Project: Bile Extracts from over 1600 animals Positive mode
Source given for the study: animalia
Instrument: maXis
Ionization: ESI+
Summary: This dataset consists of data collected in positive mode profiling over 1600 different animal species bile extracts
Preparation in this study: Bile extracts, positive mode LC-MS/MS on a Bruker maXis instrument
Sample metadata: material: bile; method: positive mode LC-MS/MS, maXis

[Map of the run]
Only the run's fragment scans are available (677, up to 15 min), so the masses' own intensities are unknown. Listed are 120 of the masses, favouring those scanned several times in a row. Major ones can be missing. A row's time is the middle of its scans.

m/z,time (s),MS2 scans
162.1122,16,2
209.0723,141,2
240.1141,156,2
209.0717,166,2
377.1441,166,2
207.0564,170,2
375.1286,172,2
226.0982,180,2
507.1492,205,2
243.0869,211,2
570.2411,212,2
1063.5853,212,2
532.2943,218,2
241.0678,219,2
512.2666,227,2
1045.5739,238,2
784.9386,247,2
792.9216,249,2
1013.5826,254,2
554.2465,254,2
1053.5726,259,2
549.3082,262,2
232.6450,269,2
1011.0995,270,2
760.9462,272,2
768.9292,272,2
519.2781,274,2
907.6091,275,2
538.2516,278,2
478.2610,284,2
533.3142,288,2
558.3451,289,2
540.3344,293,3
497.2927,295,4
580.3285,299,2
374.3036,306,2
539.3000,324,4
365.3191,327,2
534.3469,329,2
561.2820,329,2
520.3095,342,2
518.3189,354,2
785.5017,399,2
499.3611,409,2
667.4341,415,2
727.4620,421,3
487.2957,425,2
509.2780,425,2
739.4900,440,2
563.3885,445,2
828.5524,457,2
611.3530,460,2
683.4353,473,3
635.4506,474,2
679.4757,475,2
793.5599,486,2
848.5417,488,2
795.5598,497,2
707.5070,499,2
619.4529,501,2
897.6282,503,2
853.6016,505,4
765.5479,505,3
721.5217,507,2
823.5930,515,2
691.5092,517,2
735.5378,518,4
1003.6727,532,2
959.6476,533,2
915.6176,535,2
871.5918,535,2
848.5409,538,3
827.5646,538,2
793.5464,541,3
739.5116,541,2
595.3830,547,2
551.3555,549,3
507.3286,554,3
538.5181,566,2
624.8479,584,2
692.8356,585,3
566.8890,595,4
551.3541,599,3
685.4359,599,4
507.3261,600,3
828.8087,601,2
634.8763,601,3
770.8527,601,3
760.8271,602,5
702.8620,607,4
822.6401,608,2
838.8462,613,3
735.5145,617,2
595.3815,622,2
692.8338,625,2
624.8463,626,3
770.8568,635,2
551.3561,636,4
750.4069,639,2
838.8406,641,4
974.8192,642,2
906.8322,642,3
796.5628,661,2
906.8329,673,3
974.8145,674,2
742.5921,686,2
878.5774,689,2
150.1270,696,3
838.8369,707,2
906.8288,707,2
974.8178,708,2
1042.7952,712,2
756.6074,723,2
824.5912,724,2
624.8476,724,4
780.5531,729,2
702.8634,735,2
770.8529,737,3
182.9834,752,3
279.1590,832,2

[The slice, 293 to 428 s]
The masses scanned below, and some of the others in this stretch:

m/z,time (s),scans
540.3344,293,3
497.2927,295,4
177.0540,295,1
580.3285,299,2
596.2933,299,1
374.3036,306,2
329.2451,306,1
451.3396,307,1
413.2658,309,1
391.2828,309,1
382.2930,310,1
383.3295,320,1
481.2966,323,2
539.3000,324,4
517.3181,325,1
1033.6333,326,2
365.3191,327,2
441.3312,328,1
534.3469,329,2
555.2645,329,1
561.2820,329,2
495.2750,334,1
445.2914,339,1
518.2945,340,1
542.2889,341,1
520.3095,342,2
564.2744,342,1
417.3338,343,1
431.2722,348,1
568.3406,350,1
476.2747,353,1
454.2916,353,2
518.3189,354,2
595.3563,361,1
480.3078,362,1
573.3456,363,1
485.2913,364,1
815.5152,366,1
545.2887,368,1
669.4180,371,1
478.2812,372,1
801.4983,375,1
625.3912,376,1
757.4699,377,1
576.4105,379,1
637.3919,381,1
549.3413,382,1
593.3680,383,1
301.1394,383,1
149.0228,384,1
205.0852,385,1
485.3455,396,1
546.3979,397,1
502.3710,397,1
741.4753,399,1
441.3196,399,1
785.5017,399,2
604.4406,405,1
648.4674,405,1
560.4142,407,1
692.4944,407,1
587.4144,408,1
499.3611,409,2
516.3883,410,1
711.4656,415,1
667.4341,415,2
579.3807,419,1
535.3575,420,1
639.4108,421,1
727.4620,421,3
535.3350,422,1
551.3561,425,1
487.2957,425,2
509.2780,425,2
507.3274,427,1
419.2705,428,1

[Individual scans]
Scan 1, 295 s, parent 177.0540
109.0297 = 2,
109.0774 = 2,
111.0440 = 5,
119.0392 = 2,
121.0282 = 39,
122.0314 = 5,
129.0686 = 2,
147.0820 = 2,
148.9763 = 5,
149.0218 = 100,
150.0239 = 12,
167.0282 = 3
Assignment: Tentatively Monoethyl phthalate, CCOC(=O)c1ccccc1C(=O)O (C10H10O4, [M+H-H2O]+). (p = 0.59). Class: Benzene and substituted derivatives.
Annotated peaks: 149.0218 = C8H5O3+ (C2H4 lost); 121.0282 = C7H5O2+ (C3H4O lost); 111.0440 = C6H7O2+ (C4H2O lost)
Possible structures for C10H10O4 [M+H-H2O]+ (probability): Monoethyl phthalate, CCOC(=O)c1ccccc1C(=O)O 59%; none of these 41%

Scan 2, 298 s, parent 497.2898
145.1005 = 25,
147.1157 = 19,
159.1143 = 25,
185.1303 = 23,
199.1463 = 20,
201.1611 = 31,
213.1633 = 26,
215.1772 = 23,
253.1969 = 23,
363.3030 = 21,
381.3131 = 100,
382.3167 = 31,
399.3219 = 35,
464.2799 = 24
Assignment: Ion formula C27H45O6S+; adduct and structure open. A better scan would help confirm this. Some main peaks are unassigned, so the spectrum may be mixed.

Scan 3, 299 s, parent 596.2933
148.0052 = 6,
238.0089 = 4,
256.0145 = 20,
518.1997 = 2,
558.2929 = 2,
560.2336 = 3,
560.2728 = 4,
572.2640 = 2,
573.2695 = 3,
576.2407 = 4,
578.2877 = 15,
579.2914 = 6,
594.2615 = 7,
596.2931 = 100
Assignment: Mass differences fit 2 H2O to 560.2728. Formula: undetermined. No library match.

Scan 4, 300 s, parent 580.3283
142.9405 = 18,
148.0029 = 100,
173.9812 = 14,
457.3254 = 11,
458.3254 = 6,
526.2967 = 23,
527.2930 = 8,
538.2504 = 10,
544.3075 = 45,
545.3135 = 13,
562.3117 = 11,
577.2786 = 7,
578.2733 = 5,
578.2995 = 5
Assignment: Tentative composition C29H51NNaO7S+. (p = 0.79). Class: Steroids and steroid derivatives.
Annotated peaks: 562.3117 = C29H49NNaO6S+ (H2O lost); 457.3254 = C27H46NaO4+; 142.9405 = C2NaO4S+

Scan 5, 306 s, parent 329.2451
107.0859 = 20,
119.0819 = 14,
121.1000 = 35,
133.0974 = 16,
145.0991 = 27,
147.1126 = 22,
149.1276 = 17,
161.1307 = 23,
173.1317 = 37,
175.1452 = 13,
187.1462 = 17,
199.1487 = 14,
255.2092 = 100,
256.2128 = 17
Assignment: Tentative composition C22H33O2+. A better scan would help confirm this. (p = 0.86).
Annotated peaks: 255.2092 = C19H27+ (C3H6O2 lost); 199.1487 = C15H19+; 187.1462 = C14H19+; 173.1317 = C13H17+; 121.1000 = C9H13+; 107.0859 = C8H11+

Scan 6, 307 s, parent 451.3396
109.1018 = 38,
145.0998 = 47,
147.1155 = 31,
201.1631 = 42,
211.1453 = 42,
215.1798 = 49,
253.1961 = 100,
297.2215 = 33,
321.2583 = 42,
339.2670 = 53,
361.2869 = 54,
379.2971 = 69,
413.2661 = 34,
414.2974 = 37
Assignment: Ion formula C27H47O5+; adduct and structure open. (p = 0.99). Class: Steroids and steroid derivatives.
Annotated peaks: 379.2971 = C27H39O+; 361.2869 = C27H37+; 339.2670 = C24H35O+; 321.2583 = C24H33+; 215.1798 = C16H23+; 201.1631 = C15H21+; 147.1155 = C11H15+; 145.0998 = C11H13+; 109.1018 = C8H13+

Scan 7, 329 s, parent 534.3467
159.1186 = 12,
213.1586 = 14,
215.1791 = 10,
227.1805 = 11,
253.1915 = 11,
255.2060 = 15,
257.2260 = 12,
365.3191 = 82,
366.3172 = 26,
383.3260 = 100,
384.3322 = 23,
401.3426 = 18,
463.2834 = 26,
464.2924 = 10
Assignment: Tentative composition C27H52NO7S+.

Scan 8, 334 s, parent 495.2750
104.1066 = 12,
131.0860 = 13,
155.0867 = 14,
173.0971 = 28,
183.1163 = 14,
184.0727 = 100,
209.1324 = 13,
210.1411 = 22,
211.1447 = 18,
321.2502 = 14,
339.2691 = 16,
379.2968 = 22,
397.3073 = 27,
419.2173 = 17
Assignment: Fragments with one fitting formula: 131.0860 C10H11+, 104.1066 C5H14NO+. Formula: undetermined. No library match.

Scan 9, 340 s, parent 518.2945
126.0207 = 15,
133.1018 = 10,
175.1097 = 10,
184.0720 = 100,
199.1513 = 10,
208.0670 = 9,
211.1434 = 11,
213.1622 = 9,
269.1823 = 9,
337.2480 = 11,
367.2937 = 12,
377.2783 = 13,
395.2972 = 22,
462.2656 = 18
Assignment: Mass differences fit C2H8NO4P to 377.2783. Fragments with one fitting formula: 133.1018 C10H13+. Formula: undetermined. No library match.

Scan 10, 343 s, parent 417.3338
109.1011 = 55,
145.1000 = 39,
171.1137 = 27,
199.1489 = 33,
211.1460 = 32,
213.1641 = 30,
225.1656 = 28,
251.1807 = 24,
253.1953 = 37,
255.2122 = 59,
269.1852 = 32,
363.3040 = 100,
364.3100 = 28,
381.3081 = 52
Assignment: Ion formula C27H45O3+; adduct and structure open. A better scan would help confirm this.

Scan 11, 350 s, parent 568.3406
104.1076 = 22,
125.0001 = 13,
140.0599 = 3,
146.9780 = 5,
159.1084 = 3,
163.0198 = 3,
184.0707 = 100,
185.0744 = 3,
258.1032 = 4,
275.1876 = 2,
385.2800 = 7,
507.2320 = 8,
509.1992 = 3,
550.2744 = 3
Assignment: Ion formula C30H51NO7P+; adduct and structure open. A better scan would help confirm this.

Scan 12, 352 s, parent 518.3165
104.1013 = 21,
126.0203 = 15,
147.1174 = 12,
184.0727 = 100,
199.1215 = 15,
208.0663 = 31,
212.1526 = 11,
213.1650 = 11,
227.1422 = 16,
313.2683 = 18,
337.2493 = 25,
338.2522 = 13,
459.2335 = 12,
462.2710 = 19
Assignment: Ion formula C24H50NNaO7P+; adduct and structure open. (p = 0.90). Class: Glycerophospholipids. A better scan would help confirm this.
Annotated peaks: 227.1422 = C16H19O+; 147.1174 = C11H15+

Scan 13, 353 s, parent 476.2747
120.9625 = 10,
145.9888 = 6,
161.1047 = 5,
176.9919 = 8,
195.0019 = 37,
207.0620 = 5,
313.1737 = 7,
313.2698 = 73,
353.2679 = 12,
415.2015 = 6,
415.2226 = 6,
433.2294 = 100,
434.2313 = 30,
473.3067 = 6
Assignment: Tentatively the lipid LPE 16:0 (C21H44NO7P, [M+Na]+). (p = 0.58).
Annotated peaks: 433.2294 = C19H39NaO7P+ (C2H5N lost); 415.2226 = C19H37NaO6P+ (C2H7NO lost); 195.0019 = C3H9NaO6P+; 176.9919 = C3H7NaO5P+

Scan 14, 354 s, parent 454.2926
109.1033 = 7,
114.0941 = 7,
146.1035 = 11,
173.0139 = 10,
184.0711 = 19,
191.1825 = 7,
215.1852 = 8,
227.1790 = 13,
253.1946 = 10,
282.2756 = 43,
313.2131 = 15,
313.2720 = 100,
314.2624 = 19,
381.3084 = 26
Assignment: Comes out with scan 13, and the two masses fit one molecule, C21H44NO7P, as [M+Na]+ there and [M+H]+ here. That would make the ion C21H45NO7P+.
Annotated peaks: 313.2720 = C19H37O3+; 313.2131 = C14H34O5P+; 227.1790 = C17H23+

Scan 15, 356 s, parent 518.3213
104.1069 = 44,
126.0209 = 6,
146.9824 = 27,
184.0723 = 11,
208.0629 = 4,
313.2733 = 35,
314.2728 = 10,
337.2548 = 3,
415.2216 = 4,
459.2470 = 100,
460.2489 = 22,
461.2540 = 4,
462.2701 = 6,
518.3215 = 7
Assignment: [M+Na]+ of LPC 16:0, C24H50NO7P. (p = 0.95).
Annotated peaks: 518.3215 = C24H50NNaO7P+ precursor; 459.2470 = C21H41NaO7P+ (C3H9N lost); 415.2216 = C19H37NaO6P+; 313.2733 = C19H37O3+; 104.1069 = C5H14NO+

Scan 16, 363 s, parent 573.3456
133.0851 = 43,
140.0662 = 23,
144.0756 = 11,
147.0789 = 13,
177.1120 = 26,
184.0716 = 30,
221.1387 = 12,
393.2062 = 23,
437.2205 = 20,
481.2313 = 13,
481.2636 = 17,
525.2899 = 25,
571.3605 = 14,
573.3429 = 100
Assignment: Fragments with one fitting formula: 144.0756 C5H10N3O2+. Formula: undetermined. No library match.

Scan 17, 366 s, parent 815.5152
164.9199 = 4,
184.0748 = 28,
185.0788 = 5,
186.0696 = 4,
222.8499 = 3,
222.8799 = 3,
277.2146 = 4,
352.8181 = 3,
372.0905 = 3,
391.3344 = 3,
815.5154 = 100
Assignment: Tentatively the lipid PS 36:5;O (C42H72NO11P, [M+NH4]+). (p = 0.61).
Annotated peaks: 815.5154 = C42H76N2O11P+ precursor; 277.2146 = C18H29O2+; 184.0748 = C12H10NO+

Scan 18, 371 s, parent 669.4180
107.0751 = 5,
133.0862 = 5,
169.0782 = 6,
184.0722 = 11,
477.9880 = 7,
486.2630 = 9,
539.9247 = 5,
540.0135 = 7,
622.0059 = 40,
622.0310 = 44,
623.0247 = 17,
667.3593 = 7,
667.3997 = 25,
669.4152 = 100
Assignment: Tentative composition C34H62NaO11+. Another ion of the same compound would help confirm this.

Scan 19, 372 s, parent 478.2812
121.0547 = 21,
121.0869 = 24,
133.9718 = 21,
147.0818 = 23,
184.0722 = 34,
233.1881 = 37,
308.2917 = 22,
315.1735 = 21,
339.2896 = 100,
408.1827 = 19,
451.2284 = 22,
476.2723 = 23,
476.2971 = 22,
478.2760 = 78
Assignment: Formula: undetermined. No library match.

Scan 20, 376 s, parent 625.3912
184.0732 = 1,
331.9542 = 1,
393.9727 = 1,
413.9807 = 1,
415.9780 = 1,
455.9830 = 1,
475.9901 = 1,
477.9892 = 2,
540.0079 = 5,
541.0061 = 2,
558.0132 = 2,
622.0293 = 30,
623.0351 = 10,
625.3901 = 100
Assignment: Tentative composition C34H57O10+. The call may need more than this one scan.

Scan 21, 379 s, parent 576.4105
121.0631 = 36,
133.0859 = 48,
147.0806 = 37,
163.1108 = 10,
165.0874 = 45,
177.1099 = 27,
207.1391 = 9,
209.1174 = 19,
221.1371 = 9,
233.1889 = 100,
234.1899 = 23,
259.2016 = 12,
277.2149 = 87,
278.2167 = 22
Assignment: Tentatively Anapoe-X-114, CC(C)(C)CC(C)(C)c1ccc(OCCOCCOCCOCCOCCOCCOCCOCCO)cc1 (C30H54O9, [M+NH4]+). (p = 0.56).
Annotated peaks: 277.2149 = C18H29O2+; 233.1889 = C16H25O+; 221.1371 = C10H21O5+; 209.1174 = C12H17O3+; 163.1108 = C11H15O+; 147.0806 = C10H11O+; 133.0859 = C6H13O3+
Possible structures for C30H54O9 [M+NH4]+ (probability): Anapoe-X-114, CC(C)(C)CC(C)(C)c1ccc(OCCOCCOCCOCCOCCOCCOCCOCCO)cc1 56%; none of these 44%

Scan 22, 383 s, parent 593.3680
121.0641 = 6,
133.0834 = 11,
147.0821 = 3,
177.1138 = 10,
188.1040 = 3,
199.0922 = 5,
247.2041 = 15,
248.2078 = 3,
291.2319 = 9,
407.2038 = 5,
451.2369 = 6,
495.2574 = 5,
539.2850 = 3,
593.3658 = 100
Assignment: Tentative composition C33H53O9+. A better scan would help confirm this.

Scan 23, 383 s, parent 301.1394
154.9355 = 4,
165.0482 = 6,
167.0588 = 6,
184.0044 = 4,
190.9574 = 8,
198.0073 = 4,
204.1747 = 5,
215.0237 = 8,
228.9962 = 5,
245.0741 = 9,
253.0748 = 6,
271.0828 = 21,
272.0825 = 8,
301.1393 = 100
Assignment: Tentative composition C16H22NaO4+.

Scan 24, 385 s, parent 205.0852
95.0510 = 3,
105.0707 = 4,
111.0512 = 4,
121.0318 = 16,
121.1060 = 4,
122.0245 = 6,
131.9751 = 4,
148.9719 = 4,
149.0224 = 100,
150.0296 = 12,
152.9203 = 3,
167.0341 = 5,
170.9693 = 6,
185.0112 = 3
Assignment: C12H13O3+; most likely C12H12O3 as [M+H]+. No structure assigned. (p = 0.81).
Annotated peaks: 150.0296 = C8H6O3+•; 149.0224 = C8H5O3+ (C4H8 lost)

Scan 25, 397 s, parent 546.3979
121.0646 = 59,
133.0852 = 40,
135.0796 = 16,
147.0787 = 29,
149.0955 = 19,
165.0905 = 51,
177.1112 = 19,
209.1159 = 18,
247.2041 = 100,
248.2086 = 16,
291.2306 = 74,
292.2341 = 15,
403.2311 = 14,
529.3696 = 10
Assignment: Tentatively CCCCCCCCCc1ccc(OCCOCCOCCOCCOCCOCCOCCO)cc1 (C29H52O8, [M+NH4]+). (p = 0.51).
Annotated peaks: 529.3696 = C29H53O8+ (NH3 lost); 403.2311 = C20H35O8+; 291.2306 = C19H31O2+; 247.2041 = C17H27O+; 209.1159 = C12H17O3+; 165.0905 = C10H13O2+; 149.0955 = C10H13O+; 135.0796 = C9H11O+; 121.0646 = C8H9O+
Possible structures for C29H52O8 [M+NH4]+ (probability): CCCCCCCCCc1ccc(OCCOCCOCCOCCOCCOCCOCCO)cc1 51%; CCCCCCCCCc1ccccc1OCCOCCOCCOCCOCCOCCOCCO 5%; none of these 44%

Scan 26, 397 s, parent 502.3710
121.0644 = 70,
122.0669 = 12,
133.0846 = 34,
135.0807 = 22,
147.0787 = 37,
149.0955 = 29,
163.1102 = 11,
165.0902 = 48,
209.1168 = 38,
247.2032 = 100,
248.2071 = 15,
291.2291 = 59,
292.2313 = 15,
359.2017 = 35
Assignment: [M+NH4]+ of C27H48O7; a weak lead is CCCCCCCCCc1ccc(OCCOCCOCCOCCOCCOCCO)cc1 or something close to it. (p = 0.51). Class: Benzene and substituted derivatives.
Annotated peaks: 247.2032 = C17H27O+; 209.1168 = C12H17O3+; 165.0902 = C10H13O2+; 163.1102 = C11H15O+; 149.0955 = C10H13O+; 135.0807 = C9H11O+; 121.0644 = C8H9O+
Possible structures for C27H48O7 [M+NH4]+ (probability): CCCCCCCCCc1ccc(OCCOCCOCCOCCOCCOCCO)cc1 37%; CCCCCCC(C)(C)c1ccc(OCCOCCOCCOCCOCCOCCO)cc1 29%; CCC(C)CCC(CC)c1ccc(OCCOCCOCCOCCOCCOCCO)cc1 4%; none of these 30%

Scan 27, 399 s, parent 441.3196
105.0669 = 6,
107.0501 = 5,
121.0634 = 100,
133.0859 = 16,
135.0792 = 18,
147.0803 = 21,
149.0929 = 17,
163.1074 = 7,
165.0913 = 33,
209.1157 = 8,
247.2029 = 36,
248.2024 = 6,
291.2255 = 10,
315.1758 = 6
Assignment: [M+H]+ of C25H44O6; a weak lead is CCCCCCCCCc1ccc(OCCOCCOCCOCCOCCO)cc1 or something close to it. (p = 0.52). Class: Phenol ethers.
Annotated peaks: 209.1157 = C12H17O3+; 165.0913 = C10H13O2+; 147.0803 = C10H11O+; 135.0792 = C9H11O+; 121.0634 = C8H9O+
Possible structures for C25H44O6 [M+H]+ (probability): CCCCCCCCCc1ccc(OCCOCCOCCOCCOCCO)cc1 21%; CCCCCCC(C)(C)c1ccc(OCCOCCOCCOCCOCCO)cc1 9%; CCC(C)CCC(CC)c1ccc(OCCOCCOCCOCCOCCO)cc1 4%; none of these 66%

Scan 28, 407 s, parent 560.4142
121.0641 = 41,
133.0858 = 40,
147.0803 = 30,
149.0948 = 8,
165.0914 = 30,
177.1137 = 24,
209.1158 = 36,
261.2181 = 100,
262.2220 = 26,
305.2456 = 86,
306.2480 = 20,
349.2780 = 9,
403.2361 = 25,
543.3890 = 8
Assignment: Ion formula C30H58NO8+; adduct and structure open. (p = 0.96).
Annotated peaks: 543.3890 = C30H55O8+ (NH3 lost); 305.2456 = C20H33O2+; 209.1158 = C12H17O3+; 165.0914 = C10H13O2+; 149.0948 = C10H13O+; 147.0803 = C10H11O+; 121.0641 = C8H9O+

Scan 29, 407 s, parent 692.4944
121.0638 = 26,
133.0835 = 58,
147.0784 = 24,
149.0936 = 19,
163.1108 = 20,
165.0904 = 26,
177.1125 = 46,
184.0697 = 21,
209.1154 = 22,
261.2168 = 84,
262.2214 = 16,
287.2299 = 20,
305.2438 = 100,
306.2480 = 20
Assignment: Tentative composition C36H70NO11+. A better scan would help confirm this. Some main peaks are unassigned, so the spectrum may be mixed.

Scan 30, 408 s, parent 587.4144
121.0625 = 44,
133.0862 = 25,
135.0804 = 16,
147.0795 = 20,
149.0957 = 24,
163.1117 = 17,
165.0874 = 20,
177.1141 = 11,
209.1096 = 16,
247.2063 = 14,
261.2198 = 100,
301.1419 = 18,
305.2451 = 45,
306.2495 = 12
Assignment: Tentative composition C32H59O9+. Another ion of the same compound would help confirm this. (p = 0.81).
Annotated peaks: 305.2451 = C20H33O2+; 301.1419 = C18H21O4+; 261.2198 = C18H29O+; 247.2063 = C17H27O+; 163.1117 = C11H15O+; 149.0957 = C10H13O+; 147.0795 = C10H11O+; 135.0804 = C9H11O+

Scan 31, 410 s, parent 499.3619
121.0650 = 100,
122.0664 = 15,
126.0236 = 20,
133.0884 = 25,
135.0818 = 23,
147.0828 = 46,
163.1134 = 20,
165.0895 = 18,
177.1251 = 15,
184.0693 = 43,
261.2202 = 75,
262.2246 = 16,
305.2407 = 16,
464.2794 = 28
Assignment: Fragments with one fitting formula: 121.0650 C8H9O+. Formula: undetermined. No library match.

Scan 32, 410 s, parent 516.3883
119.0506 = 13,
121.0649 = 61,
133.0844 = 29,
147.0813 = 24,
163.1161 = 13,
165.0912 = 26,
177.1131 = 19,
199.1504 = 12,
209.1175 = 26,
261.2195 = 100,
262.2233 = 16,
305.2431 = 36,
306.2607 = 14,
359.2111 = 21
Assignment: Tentative composition C28H54NO7+. (p = 0.77).
Annotated peaks: 306.2607 = C16H36NO4+; 261.2195 = C18H29O+; 209.1175 = C12H17O3+; 165.0912 = C10H13O2+; 121.0649 = C8H9O+

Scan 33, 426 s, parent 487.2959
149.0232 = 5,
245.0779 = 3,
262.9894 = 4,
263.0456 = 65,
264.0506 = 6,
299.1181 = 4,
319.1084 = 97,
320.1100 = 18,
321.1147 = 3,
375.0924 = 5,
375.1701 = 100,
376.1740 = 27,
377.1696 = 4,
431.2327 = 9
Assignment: Tentatively CC(C)(C)c1cc2c(c(C(C)(C)C)c1)OP(=O)(O)Oc1c(cc(C(C)(C)C)cc1C(C)(C)C)C2 (C29H43O4P, [M+H]+). (p = 0.56).
Annotated peaks: 431.2327 = C25H36O4P+ (C4H8 lost); 375.1701 = C21H28O4P+; 319.1084 = C17H20O4P+; 263.0456 = C13H12O4P+
Possible structures for C29H43O4P [M+H]+ (probability): CC(C)(C)c1cc2c(c(C(C)(C)C)c1)OP(=O)(O)Oc1c(cc(C(C)(C)C)cc1C(C)(C)C)C2 56%; none of these 44%

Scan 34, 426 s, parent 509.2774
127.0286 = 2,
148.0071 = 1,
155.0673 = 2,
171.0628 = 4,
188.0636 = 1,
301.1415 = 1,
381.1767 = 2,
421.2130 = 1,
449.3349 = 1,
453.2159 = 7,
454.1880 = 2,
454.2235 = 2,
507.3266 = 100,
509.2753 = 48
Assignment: Appears at about the same time as scan 33, and the two masses fit one molecule, C29H43O4P, as [M+H]+ there and [M+Na]+ here. That would make the ion C29H43NaO4P+.

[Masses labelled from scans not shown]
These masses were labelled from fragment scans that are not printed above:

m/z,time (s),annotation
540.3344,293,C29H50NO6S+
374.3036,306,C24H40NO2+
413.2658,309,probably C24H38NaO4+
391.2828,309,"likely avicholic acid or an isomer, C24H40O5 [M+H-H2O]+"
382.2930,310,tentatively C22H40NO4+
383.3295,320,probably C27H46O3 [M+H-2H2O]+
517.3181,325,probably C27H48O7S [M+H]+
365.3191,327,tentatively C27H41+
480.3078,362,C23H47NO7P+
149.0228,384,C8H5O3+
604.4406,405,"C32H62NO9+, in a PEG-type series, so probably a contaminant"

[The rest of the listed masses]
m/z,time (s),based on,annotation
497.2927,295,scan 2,probably C27H45O6S+ (the spectrum may be mixed)
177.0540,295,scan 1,"tentatively Monoethyl phthalate, C10H10O4 [M+H-H2O]+, usually a lab contaminant"
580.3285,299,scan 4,tentatively C29H51NNaO7S+
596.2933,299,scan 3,not assigned
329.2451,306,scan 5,tentatively C22H33O2+
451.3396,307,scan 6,C27H47O5+
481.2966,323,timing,probably [M+H-2H2O]+ of the molecule that gives 517.3181 (C27H48O7S)
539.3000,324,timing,probably [M+Na]+ of the molecule that gives 517.3181 (C27H48O7S)
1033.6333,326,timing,probably [2M+H]+ of the molecule that gives 517.3181 (C27H48O7S)
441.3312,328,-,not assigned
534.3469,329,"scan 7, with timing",probably [M+NH4]+ of the molecule that gives 517.3181 (C27H48O7S)
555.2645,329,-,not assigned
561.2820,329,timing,probably [M+2Na-H]+ of the molecule that gives 517.3181 (C27H48O7S)
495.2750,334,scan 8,not assigned
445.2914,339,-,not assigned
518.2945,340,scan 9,not assigned
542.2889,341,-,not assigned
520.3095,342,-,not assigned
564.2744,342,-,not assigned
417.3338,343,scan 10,probably C27H45O3+
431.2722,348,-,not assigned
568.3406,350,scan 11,probably C30H51NO7P+
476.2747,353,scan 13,"tentatively LPE 16:0, C21H44NO7P [M+Na]+"
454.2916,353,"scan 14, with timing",probably [M+H]+ of the molecule that gives 476.2747 (tentatively LPE 16:0)
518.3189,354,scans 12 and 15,"LPC 16:0, C24H50NO7P [M+Na]+"
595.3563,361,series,"probably an ethoxylated polymer, one of a series 44.026 Da apart in neutral mass"
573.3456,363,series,"probably an ethoxylated polymer, one of a series 44.026 Da apart in neutral mass"
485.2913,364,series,"probably an ethoxylated polymer, one of a series 44.026 Da apart in neutral mass"
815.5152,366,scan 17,"tentatively PS 36:5;O, C42H72NO11P [M+NH4]+"
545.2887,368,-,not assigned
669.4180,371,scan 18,tentatively C34H62NaO11+
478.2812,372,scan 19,not assigned
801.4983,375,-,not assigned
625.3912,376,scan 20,tentatively C34H57O10+
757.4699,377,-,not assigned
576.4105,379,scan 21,"tentatively Anapoe-X-114, C30H54O9 [M+NH4]+, usually a lab contaminant"
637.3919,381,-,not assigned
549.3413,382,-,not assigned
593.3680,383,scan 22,tentatively C33H53O9+
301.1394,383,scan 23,tentatively C16H22NaO4+
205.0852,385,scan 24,probably C12H12O3 [M+H]+
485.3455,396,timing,"probably [M+H]+ of the molecule that gives 502.3710 (tentatively CCCCCCCCCc1ccc(OCCOCCOCCOCCOCCOCCO)cc1 or an isomer), usually a lab contaminant"
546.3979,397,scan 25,"tentatively CCCCCCCCCc1ccc(OCCOCCOCCOCCOCCOCCOCCO)cc1, C29H52O8 [M+NH4]+, usually a lab contaminant"
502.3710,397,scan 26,"tentatively CCCCCCCCCc1ccc(OCCOCCOCCOCCOCCOCCO)cc1 or an isomer, C27H48O7 [M+NH4]+, usually a lab contaminant"
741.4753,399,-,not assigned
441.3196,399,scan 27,"tentatively CCCCCCCCCc1ccc(OCCOCCOCCOCCOCCO)cc1 or an isomer, C25H44O6 [M+H]+, usually a lab contaminant"
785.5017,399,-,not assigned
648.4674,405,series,"probably an ethoxylated polymer, one of a series 44.026 Da apart in neutral mass"
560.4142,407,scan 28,"C30H58NO8+, in a PEG-type series, so probably a contaminant"
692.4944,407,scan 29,"tentatively C36H70NO11+ (the spectrum may be mixed), in a PEG-type series, so probably a contaminant"
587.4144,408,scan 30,tentatively C32H59O9+
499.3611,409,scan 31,not assigned
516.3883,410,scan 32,"tentatively C28H54NO7+, in a PEG-type series, so probably a contaminant"
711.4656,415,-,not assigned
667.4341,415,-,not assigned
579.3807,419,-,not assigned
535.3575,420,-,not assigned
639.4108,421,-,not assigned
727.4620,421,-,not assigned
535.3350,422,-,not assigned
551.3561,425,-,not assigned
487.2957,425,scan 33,"tentatively CC(C)(C)c1cc2c(c(C(C)(C)C)c1)OP(=O)(O)Oc1c(cc(C(C)(C)C)cc1C(C)(C)C)C2, C29H43O4P [M+H]+, usually a lab contaminant"
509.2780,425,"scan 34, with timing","probably [M+Na]+ of the molecule that gives 487.2957 (C29H43O4P), usually a lab contaminant"
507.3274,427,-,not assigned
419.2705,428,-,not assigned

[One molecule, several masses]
- At 325 s, 6 masses probably come from one molecule, C27H48O7S: 517.3181 [M+H]+, 539.3000 [M+Na]+, 534.3469 [M+NH4]+, 481.2966 [M+H-2H2O]+, 561.2820 [M+2Na-H]+ and 1033.6333 [2M+H]+.
- At 353 s, 2 masses probably come from one molecule, tentatively LPE 16:0 (C21H44NO7P): 476.2747 [M+Na]+ and 454.2916 [M+H]+.
- At 397 s, 2 masses probably come from one molecule, tentatively CCCCCCCCCc1ccc(OCCOCCOCCOCCOCCOCCO)cc1 or an isomer (C27H48O7), usually a lab contaminant: 502.3710 [M+NH4]+ and 485.3455 [M+H]+.
- At 425 s, 2 masses probably come from one molecule, tentatively CC(C)(C)c1cc2c(c(C(C)(C)C)c1)OP(=O)(O)Oc1c(cc(C(C)(C)C)cc1C(C)(C)C)C2 (C29H43O4P), usually a lab contaminant: 487.2957 [M+H]+ and 509.2780 [M+Na]+.